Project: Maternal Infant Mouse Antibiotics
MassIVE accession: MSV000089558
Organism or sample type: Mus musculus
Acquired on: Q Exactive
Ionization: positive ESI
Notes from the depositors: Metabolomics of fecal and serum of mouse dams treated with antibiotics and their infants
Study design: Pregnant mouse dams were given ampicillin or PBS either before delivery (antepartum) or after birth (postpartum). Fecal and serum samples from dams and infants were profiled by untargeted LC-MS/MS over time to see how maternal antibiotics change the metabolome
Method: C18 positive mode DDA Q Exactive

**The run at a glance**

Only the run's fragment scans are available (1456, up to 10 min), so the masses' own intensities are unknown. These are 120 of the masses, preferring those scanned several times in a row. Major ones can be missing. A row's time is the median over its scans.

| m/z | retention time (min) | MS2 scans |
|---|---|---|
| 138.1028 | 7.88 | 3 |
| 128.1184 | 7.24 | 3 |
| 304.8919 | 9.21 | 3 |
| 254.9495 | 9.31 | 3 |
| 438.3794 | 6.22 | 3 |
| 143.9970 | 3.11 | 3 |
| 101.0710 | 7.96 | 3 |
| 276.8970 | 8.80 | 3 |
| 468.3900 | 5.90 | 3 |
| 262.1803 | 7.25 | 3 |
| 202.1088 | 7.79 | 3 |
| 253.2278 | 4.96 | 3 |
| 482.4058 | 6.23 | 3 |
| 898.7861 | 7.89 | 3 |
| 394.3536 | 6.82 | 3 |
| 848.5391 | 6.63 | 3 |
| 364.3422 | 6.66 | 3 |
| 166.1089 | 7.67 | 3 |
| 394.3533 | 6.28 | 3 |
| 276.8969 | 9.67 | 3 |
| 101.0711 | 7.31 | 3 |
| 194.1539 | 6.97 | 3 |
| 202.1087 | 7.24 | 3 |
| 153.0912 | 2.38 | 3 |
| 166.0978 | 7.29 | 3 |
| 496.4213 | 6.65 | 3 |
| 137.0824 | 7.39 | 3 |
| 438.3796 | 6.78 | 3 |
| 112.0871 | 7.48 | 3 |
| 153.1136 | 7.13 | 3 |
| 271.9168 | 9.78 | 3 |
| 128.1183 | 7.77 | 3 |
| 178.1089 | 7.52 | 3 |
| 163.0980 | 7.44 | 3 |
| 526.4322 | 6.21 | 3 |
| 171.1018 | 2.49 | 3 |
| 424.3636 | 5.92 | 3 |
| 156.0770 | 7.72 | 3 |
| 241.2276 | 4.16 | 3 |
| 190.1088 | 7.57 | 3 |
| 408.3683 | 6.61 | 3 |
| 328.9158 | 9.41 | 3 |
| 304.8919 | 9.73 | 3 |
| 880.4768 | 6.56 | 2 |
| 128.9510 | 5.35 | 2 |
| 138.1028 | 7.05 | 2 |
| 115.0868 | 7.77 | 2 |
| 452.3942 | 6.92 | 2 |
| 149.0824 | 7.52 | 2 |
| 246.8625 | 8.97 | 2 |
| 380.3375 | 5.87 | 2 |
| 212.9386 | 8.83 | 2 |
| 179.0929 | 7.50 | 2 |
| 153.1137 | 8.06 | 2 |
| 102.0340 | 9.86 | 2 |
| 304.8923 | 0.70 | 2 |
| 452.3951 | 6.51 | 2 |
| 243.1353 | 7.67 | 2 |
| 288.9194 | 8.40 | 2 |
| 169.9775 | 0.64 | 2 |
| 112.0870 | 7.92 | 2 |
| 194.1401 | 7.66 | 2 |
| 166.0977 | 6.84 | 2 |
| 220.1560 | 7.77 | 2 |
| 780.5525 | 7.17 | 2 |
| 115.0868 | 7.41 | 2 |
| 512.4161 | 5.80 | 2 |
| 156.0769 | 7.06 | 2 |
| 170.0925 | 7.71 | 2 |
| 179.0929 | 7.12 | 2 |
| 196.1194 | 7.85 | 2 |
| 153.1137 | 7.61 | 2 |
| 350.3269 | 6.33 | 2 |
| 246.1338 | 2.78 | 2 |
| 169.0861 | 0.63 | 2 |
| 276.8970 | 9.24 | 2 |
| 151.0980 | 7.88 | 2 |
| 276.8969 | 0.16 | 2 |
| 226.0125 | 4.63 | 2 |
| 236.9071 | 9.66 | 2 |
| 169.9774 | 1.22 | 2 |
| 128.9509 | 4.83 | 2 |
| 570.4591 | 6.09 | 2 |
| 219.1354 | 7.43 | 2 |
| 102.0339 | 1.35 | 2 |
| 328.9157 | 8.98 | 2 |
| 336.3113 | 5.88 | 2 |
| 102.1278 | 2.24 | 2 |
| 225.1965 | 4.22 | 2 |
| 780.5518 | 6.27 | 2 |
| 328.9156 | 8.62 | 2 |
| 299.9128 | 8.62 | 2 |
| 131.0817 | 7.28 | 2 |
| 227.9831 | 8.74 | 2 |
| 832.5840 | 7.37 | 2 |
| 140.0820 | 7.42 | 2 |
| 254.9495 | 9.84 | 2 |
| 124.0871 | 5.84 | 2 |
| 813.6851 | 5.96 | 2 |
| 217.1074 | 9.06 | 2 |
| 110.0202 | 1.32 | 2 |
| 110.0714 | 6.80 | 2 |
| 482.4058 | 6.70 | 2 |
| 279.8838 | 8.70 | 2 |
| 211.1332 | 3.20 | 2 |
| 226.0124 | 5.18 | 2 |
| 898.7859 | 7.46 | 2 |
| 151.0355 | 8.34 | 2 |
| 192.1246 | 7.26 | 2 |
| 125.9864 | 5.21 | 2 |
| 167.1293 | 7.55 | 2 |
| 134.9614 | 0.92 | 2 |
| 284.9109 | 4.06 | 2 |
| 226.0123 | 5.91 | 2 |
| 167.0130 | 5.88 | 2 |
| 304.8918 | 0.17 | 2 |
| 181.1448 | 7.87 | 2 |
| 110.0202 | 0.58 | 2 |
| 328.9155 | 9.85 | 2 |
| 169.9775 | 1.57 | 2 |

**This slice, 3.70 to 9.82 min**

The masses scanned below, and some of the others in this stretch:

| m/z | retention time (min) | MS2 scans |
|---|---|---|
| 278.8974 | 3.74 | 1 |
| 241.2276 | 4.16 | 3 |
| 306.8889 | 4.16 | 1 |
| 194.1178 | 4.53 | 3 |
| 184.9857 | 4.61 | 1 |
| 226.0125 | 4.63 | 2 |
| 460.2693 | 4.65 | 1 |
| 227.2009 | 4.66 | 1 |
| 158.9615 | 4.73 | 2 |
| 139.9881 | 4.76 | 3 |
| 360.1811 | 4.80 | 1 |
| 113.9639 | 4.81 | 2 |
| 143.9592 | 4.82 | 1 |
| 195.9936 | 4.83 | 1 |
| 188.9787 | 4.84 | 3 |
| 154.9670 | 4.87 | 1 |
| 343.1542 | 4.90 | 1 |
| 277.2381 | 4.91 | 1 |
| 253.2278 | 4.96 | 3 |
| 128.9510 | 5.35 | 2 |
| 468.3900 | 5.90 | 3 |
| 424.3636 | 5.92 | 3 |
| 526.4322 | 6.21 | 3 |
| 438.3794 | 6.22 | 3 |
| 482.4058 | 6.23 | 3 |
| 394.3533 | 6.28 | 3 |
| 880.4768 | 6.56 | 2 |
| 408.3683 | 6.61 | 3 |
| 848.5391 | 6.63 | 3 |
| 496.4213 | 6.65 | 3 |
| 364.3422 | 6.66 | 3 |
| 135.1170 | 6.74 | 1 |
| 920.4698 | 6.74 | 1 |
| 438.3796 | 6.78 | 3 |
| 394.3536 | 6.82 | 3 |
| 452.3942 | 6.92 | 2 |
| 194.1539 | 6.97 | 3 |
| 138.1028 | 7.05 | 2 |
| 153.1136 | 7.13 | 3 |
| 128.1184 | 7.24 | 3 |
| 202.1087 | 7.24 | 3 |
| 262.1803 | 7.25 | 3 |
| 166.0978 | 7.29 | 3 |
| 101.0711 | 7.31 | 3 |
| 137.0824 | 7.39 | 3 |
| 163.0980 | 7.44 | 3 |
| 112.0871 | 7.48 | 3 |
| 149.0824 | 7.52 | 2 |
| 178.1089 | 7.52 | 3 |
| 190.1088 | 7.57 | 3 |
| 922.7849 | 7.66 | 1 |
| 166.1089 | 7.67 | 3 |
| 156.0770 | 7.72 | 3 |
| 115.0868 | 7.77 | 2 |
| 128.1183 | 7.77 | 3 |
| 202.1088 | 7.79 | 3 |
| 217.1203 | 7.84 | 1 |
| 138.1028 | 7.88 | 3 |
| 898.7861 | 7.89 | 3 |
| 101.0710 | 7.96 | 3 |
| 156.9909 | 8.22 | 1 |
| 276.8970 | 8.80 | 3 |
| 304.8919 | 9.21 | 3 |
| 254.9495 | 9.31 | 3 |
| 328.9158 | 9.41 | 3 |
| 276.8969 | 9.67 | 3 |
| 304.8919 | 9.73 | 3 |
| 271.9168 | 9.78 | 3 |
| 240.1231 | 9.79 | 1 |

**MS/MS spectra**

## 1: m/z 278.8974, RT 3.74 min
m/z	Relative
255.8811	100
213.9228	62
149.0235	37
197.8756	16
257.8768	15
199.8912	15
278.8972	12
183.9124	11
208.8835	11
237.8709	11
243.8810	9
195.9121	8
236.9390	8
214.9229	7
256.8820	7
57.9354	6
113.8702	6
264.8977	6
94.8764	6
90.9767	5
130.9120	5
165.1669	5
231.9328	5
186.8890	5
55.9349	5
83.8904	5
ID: Likely inorganic or metal-containing ion.

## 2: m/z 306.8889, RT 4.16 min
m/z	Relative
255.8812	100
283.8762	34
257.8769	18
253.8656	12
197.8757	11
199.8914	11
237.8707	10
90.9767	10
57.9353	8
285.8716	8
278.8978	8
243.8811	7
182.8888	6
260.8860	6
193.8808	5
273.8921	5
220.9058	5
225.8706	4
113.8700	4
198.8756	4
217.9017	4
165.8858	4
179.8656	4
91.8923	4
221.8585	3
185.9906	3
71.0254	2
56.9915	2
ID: Likely inorganic or metal-containing ion.

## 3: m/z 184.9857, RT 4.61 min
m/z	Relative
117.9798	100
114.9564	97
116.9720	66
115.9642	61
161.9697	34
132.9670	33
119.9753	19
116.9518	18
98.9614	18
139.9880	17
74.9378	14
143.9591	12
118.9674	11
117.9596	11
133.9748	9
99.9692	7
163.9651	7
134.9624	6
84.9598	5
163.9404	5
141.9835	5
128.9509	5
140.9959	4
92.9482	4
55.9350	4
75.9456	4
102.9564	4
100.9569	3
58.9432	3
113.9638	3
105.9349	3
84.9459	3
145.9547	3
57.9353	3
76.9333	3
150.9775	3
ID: Likely inorganic or metal-containing ion.

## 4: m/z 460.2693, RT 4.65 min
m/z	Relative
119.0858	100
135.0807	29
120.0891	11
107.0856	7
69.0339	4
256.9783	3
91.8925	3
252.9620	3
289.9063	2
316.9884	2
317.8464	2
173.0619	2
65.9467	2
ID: Ion C26H38NO6+, likely [M+NH4]+ of C26H34O6; structure open. A better scan would help confirm this.
Assigned peaks:
  107.0856 C8H11+
  119.0858 C9H11+
  135.0807 C9H11O+

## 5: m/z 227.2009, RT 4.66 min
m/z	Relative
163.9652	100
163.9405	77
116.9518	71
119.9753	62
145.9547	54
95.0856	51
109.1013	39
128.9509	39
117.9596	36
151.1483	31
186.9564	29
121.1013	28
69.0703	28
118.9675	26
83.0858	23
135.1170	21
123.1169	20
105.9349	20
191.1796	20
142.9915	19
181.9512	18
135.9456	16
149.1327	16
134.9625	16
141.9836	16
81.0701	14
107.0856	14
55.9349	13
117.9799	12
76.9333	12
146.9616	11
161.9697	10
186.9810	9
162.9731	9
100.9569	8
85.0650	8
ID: Ion C14H27O2+, likely [M+H]+ of C14H26O2; structure open. Some main peaks are unassigned, so the spectrum may be mixed.

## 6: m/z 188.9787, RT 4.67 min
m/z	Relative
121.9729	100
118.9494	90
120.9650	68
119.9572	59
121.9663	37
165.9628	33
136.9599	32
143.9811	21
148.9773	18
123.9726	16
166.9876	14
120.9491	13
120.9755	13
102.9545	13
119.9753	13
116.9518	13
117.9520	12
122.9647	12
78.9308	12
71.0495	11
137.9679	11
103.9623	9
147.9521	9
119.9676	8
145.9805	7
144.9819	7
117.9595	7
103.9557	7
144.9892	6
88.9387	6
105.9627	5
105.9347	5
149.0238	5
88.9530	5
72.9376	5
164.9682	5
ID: Likely inorganic or metal-containing ion.

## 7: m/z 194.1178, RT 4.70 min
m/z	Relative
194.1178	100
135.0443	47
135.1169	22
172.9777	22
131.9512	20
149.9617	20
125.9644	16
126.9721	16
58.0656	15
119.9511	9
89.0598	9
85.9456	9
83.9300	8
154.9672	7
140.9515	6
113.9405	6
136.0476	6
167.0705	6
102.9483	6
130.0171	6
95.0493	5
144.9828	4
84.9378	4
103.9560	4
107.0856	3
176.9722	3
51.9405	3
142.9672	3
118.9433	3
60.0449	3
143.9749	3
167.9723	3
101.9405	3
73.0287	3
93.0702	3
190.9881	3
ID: Best ion formula, uncertain: C11H16NO2+.

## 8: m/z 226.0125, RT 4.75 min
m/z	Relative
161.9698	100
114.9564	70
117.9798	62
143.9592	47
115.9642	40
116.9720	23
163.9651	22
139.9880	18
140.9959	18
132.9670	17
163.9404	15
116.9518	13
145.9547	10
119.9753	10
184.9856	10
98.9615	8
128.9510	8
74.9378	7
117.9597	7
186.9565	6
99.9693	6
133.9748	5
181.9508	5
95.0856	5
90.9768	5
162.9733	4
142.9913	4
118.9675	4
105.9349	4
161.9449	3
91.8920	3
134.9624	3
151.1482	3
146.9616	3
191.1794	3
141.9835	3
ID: Likely inorganic or metal-containing ion.

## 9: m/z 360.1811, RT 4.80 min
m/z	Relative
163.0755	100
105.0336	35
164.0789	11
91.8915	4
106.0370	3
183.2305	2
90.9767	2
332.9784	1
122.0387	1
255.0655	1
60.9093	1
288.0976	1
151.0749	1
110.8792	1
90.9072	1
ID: [M+NH4]+ of C20H22O5; best candidate, uncertain: Di(propylene glycol) dibenzoate, CC(COCC(C)OC(=O)c1ccccc1)OC(=O)c1ccccc1. Likely class: Benzene and substituted derivatives. A better scan would help confirm this.
Assigned peaks:
  105.0336 C7H5O+
  163.0755 C10H11O2+
Ranked candidates for C20H22O5 [M+NH4]+:
  Di(propylene glycol) dibenzoate, CC(COCC(C)OC(=O)c1ccccc1)OC(=O)c1ccccc1, p=0.52
  2-(2-benzoyloxypropoxy)propyl benzoate, CC(COC(=O)c1ccccc1)OCC(C)OC(=O)c1ccccc1, p=0.19
  3-(3-benzoyloxypropoxy)propyl benzoate, O=C(OCCCOCCCOC(=O)c1ccccc1)c1ccccc1, p=0.06
  2-(1-benzoyloxypropan-2-yloxy)propyl benzoate, CC(COC(=O)c1ccccc1)OC(C)COC(=O)c1ccccc1, p=0.05
  3-(2-benzoyloxypropoxy)propyl benzoate, CC(COCCCOC(=O)c1ccccc1)OC(=O)c1ccccc1, p=0.03
  not listed, p=0.15

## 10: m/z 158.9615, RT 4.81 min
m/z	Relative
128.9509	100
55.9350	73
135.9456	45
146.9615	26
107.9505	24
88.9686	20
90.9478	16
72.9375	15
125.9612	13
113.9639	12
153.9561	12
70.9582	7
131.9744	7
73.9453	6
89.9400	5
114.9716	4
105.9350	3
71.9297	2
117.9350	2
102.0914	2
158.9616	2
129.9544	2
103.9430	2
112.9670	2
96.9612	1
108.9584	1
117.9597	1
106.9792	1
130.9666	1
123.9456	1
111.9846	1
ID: Likely salt cluster ion.

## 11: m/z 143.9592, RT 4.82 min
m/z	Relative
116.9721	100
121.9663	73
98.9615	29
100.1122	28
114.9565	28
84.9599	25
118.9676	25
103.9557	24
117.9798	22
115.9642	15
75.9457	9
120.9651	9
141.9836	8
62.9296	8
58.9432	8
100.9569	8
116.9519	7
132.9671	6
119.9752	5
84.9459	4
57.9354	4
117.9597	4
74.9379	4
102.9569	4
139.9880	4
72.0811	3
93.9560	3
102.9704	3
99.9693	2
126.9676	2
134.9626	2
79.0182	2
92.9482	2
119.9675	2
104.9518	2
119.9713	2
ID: Likely inorganic or metal-containing ion.

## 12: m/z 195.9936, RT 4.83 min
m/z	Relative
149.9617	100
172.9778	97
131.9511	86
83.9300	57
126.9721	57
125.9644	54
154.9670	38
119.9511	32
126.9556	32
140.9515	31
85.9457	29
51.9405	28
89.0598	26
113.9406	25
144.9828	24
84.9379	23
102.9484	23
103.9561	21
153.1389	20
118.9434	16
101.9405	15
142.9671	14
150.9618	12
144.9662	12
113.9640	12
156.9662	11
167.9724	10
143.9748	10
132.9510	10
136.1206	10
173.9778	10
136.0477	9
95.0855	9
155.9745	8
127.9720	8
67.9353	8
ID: Likely inorganic or metal-containing ion.

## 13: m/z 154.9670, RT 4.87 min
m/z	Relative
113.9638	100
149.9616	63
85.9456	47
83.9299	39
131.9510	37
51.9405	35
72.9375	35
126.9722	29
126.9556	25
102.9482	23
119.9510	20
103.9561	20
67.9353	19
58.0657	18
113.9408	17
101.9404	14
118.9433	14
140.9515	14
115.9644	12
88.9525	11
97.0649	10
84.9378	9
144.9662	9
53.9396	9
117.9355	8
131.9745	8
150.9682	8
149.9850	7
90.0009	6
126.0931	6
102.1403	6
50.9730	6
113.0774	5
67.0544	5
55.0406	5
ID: Likely inorganic or metal-containing ion.

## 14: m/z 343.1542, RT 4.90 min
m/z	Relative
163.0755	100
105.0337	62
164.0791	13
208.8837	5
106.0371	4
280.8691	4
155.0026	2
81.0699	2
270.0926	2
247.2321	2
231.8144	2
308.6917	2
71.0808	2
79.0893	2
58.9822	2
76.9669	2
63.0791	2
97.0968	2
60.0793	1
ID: [M+H]+ of C20H22O5; best candidate, uncertain: Di(propylene glycol) dibenzoate, CC(COCC(C)OC(=O)c1ccccc1)OC(=O)c1ccccc1. Likely class: Benzene and substituted derivatives.
Assigned peaks:
  105.0337 C7H5O+
  163.0755 C10H11O2+
Ranked candidates for C20H22O5 [M+H]+:
  Di(propylene glycol) dibenzoate, CC(COCC(C)OC(=O)c1ccccc1)OC(=O)c1ccccc1, p=0.55
  2-(2-benzoyloxypropoxy)propyl benzoate, CC(COC(=O)c1ccccc1)OCC(C)OC(=O)c1ccccc1, p=0.15
  2-(1-benzoyloxypropan-2-yloxy)propyl benzoate, CC(COC(=O)c1ccccc1)OC(C)COC(=O)c1ccccc1, p=0.05
  3-(3-benzoyloxypropoxy)propyl benzoate, O=C(OCCCOCCCOC(=O)c1ccccc1)c1ccccc1, p=0.04
  1-(1-benzoyloxypropoxy)propyl benzoate, CCC(OC(=O)c1ccccc1)OC(CC)OC(=O)c1ccccc1, p=0.04
  not listed, p=0.17

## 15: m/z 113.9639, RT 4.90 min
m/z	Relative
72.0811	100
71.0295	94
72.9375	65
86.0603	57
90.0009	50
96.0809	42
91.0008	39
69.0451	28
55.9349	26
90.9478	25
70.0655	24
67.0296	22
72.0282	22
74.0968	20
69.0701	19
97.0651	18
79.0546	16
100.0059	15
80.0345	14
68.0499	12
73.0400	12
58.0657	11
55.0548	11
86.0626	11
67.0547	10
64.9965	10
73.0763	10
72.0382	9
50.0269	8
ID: Formula: undetermined. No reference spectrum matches.

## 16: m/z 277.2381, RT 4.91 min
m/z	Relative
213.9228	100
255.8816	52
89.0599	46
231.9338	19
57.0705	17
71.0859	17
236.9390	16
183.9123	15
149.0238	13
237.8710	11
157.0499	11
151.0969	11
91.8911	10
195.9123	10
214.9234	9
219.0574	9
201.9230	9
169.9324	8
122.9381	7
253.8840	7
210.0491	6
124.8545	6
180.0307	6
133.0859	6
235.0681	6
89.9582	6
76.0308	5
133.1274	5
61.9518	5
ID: Ion formula C15H33O4+; adduct and structure open. A better scan would help confirm this. Some main peaks are unassigned, so the spectrum may be mixed.

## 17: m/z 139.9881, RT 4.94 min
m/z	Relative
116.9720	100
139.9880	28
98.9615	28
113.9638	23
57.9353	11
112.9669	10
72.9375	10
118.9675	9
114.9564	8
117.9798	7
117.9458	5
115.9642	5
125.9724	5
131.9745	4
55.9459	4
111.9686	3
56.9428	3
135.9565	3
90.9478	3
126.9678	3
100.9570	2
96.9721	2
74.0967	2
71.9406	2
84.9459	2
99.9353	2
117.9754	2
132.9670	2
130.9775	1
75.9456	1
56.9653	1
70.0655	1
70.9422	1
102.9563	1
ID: Likely inorganic or metal-containing ion.

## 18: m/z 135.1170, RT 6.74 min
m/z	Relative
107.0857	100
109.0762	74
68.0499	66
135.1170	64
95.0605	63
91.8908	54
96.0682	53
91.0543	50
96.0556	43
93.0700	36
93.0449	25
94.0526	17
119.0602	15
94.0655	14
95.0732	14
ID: Ion formula C10H15+; adduct and structure open. A better scan would help confirm this.

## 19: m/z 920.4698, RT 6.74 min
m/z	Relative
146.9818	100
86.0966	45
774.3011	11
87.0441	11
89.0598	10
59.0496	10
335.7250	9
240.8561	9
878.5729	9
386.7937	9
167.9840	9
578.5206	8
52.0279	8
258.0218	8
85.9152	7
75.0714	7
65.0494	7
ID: Small ions: 89.0598 C4H9O2+, 87.0441 C4H7O2+, 86.0966 C5H12N+, 59.0496 C3H7O+. Often a marker: 86.0966 (leucine or isoleucine immonium); isomers are possible. Formula: undetermined. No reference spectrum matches.

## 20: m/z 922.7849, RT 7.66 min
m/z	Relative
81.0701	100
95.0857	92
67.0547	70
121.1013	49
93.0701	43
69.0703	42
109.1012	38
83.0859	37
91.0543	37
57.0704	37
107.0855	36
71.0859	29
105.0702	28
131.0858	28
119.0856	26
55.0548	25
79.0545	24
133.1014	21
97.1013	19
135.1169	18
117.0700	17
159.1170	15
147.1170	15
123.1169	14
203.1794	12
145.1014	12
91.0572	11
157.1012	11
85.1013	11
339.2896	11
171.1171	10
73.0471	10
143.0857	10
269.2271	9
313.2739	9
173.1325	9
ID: Best ion formula, uncertain: C59H104NO6+.
Assigned peaks:
  55.0548 C4H7+
  57.0704 C4H9+
  67.0547 C5H7+
  69.0703 C5H9+
  71.0859 C5H11+
  79.0545 C6H7+
  81.0701 C6H9+
  83.0859 C6H11+
  85.1013 C6H13+
  91.0543 C7H7+
  93.0701 C7H9+
  95.0857 C7H11+
  97.1013 C7H13+
  105.0702 C8H9+
  107.0855 C8H11+
  109.1012 C8H13+
  117.0700 C9H9+
  119.0856 C9H11+
  121.1013 C9H13+
  123.1169 C9H15+
  131.0858 C10H11+
  133.1014 C10H13+
  135.1169 C10H15+
  143.0857 C11H11+
  145.1014 C11H13+
  147.1170 C11H15+
  157.1012 C12H13+
  159.1170 C12H15+
  171.1171 C13H15+
  173.1325 C13H17+
  203.1794 C15H23+
  269.2271 C20H29+
  313.2739 C19H37O3+
  339.2896 C21H39O3+

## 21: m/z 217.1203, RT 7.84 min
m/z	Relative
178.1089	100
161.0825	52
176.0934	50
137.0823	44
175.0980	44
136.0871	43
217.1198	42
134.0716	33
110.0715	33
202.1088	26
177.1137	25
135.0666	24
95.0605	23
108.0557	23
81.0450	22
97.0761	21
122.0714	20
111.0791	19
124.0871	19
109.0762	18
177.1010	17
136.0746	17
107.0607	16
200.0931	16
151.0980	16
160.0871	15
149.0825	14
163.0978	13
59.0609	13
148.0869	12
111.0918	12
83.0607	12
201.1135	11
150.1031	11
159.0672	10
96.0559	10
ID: Best ion formula, uncertain: C10H13N6+.
Assigned peaks:
  59.0609 C2H7N2+
  81.0450 C4H5N2+
  83.0607 C4H7N2+
  95.0605 C5H7N2+
  96.0559 C4H6N3+
  97.0761 C5H9N2+
  107.0607 C6H7N2+
  108.0557 C5H6N3+
  109.0762 C6H9N2+
  110.0715 C5H8N3+
  111.0918 C6H11N2+
  122.0714 C6H8N3+
  124.0871 C6H10N3+
  134.0716 C7H8N3+
  135.0666 C6H7N4+
  136.0746 C6H8N4+•
  136.0871 C7H10N3+
  137.0823 C6H9N4+
  148.0869 C8H10N3+
  149.0825 C7H9N4+
  150.1031 C8H12N3+
  151.0980 C7H11N4+
  159.0672 C8H7N4+
  160.0871 C9H10N3+
  161.0825 C8H9N4+
  163.0978 C8H11N4+
  175.0980 C9H11N4+
  176.0934 C8H10N5+
  177.1010 C8H11N5+•
  178.1089 C8H12N5+
  200.0931 C10H10N5+
  217.1198 precursor

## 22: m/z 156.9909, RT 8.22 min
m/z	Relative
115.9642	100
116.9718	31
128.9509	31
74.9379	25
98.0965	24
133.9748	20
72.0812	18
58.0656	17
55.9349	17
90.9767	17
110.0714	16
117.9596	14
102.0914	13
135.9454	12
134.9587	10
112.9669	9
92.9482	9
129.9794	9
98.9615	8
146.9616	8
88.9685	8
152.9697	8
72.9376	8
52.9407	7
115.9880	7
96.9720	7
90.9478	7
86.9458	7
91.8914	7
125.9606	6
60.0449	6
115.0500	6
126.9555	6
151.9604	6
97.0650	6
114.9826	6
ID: Likely inorganic or metal-containing ion.

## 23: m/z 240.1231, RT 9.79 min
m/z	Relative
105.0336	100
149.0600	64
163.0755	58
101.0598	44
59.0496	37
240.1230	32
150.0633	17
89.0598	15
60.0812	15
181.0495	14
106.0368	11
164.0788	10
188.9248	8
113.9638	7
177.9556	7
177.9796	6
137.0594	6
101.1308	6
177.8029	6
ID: Best ion formula, uncertain: C12H18NO4+. This ion alone may not settle the call.
Assigned peaks:
  59.0496 C3H7O+
  60.0812 C3H10N+
  89.0598 C4H9O2+
  101.0598 C5H9O2+
  105.0336 C7H5O+
  137.0594 C8H9O2+
  149.0600 C9H9O2+
  163.0755 C10H11O2+
  181.0495 C9H9O4+
  240.1230 precursor

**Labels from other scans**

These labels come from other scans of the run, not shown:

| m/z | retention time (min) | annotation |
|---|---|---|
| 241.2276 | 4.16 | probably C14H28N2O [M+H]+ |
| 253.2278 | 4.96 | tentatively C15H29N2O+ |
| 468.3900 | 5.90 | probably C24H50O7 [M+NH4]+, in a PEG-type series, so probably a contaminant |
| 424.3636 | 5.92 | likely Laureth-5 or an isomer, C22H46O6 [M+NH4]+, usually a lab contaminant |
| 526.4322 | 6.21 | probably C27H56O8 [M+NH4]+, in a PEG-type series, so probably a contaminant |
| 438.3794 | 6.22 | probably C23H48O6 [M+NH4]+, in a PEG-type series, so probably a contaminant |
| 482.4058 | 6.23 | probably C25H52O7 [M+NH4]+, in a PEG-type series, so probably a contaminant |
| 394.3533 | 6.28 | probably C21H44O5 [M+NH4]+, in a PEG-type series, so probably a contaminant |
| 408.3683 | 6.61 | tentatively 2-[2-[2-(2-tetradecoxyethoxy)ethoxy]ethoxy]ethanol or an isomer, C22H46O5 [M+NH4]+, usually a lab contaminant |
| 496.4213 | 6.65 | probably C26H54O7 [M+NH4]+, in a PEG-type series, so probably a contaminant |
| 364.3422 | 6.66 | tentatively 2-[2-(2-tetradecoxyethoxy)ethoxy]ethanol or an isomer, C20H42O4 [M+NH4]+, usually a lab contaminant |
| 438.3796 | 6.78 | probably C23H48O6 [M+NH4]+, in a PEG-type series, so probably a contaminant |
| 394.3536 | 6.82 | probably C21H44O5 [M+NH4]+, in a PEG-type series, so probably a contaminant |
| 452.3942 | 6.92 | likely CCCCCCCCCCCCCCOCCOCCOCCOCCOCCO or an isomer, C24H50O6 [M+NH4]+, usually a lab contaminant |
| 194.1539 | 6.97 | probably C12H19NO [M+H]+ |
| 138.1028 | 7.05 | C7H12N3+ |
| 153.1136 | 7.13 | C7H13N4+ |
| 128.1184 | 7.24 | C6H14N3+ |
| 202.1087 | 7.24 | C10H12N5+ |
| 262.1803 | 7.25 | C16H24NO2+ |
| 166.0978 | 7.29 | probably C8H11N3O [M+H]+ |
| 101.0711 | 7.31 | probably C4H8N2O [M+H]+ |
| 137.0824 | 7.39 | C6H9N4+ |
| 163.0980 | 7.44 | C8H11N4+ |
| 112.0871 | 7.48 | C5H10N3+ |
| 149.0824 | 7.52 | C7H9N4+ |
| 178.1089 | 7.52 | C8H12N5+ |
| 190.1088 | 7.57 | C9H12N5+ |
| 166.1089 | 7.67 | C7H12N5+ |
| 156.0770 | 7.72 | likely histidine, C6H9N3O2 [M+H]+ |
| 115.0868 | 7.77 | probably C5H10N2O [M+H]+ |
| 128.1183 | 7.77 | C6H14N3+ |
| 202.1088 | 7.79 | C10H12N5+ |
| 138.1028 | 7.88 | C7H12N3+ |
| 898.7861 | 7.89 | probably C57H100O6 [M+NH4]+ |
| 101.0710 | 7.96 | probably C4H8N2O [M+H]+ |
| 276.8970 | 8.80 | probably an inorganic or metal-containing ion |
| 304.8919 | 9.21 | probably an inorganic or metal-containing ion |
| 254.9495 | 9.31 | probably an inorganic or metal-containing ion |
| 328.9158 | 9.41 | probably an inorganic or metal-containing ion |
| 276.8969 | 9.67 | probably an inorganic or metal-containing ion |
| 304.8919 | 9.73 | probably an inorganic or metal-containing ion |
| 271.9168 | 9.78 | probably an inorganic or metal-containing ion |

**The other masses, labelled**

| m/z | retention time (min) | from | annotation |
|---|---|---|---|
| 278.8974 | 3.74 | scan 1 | probably an inorganic or metal-containing ion |
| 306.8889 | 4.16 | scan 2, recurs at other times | probably an inorganic or metal-containing ion (perhaps background, or a peak's tail) |
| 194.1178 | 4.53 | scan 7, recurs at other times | tentatively C11H16NO2+ (perhaps background, or a peak's tail) |
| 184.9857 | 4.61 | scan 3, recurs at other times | probably an inorganic or metal-containing ion (perhaps background, or a peak's tail) |
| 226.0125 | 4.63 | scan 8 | probably an inorganic or metal-containing ion |
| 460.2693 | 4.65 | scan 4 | probably C26H34O6 [M+NH4]+ |
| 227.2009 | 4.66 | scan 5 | probably C14H26O2 [M+H]+ (the spectrum may be mixed) |
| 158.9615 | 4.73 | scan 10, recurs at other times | probably a salt cluster ion (perhaps background, or a peak's tail) |
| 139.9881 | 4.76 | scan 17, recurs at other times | probably an inorganic or metal-containing ion (perhaps background, or a peak's tail) |
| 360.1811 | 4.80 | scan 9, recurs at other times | tentatively Di(propylene glycol) dibenzoate, C20H22O5 [M+NH4]+, usually a lab contaminant (perhaps background, or a peak's tail) |
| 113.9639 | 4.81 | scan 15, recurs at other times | unlabelled (perhaps background, or a peak's tail) |
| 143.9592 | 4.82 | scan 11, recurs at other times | probably an inorganic or metal-containing ion (perhaps background, or a peak's tail) |
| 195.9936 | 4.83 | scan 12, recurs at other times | probably an inorganic or metal-containing ion (perhaps background, or a peak's tail) |
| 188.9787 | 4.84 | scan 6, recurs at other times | probably an inorganic or metal-containing ion (perhaps background, or a peak's tail) |
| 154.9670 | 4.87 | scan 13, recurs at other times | probably an inorganic or metal-containing ion (perhaps background, or a peak's tail) |
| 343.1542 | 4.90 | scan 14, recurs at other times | tentatively Di(propylene glycol) dibenzoate, C20H22O5 [M+H]+, usually a lab contaminant (perhaps background, or a peak's tail) |
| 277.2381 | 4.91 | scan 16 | probably C15H33O4+ (the spectrum may be mixed) |
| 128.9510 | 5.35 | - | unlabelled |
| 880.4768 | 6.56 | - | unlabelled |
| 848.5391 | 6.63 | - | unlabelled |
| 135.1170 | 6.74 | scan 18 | probably C10H15+ |
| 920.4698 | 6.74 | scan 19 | unlabelled |
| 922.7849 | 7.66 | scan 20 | tentatively C59H104NO6+ |
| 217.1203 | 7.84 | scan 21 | tentatively C10H13N6+ |
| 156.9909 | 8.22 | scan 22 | probably an inorganic or metal-containing ion |
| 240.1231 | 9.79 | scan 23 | tentatively C12H18NO4+ |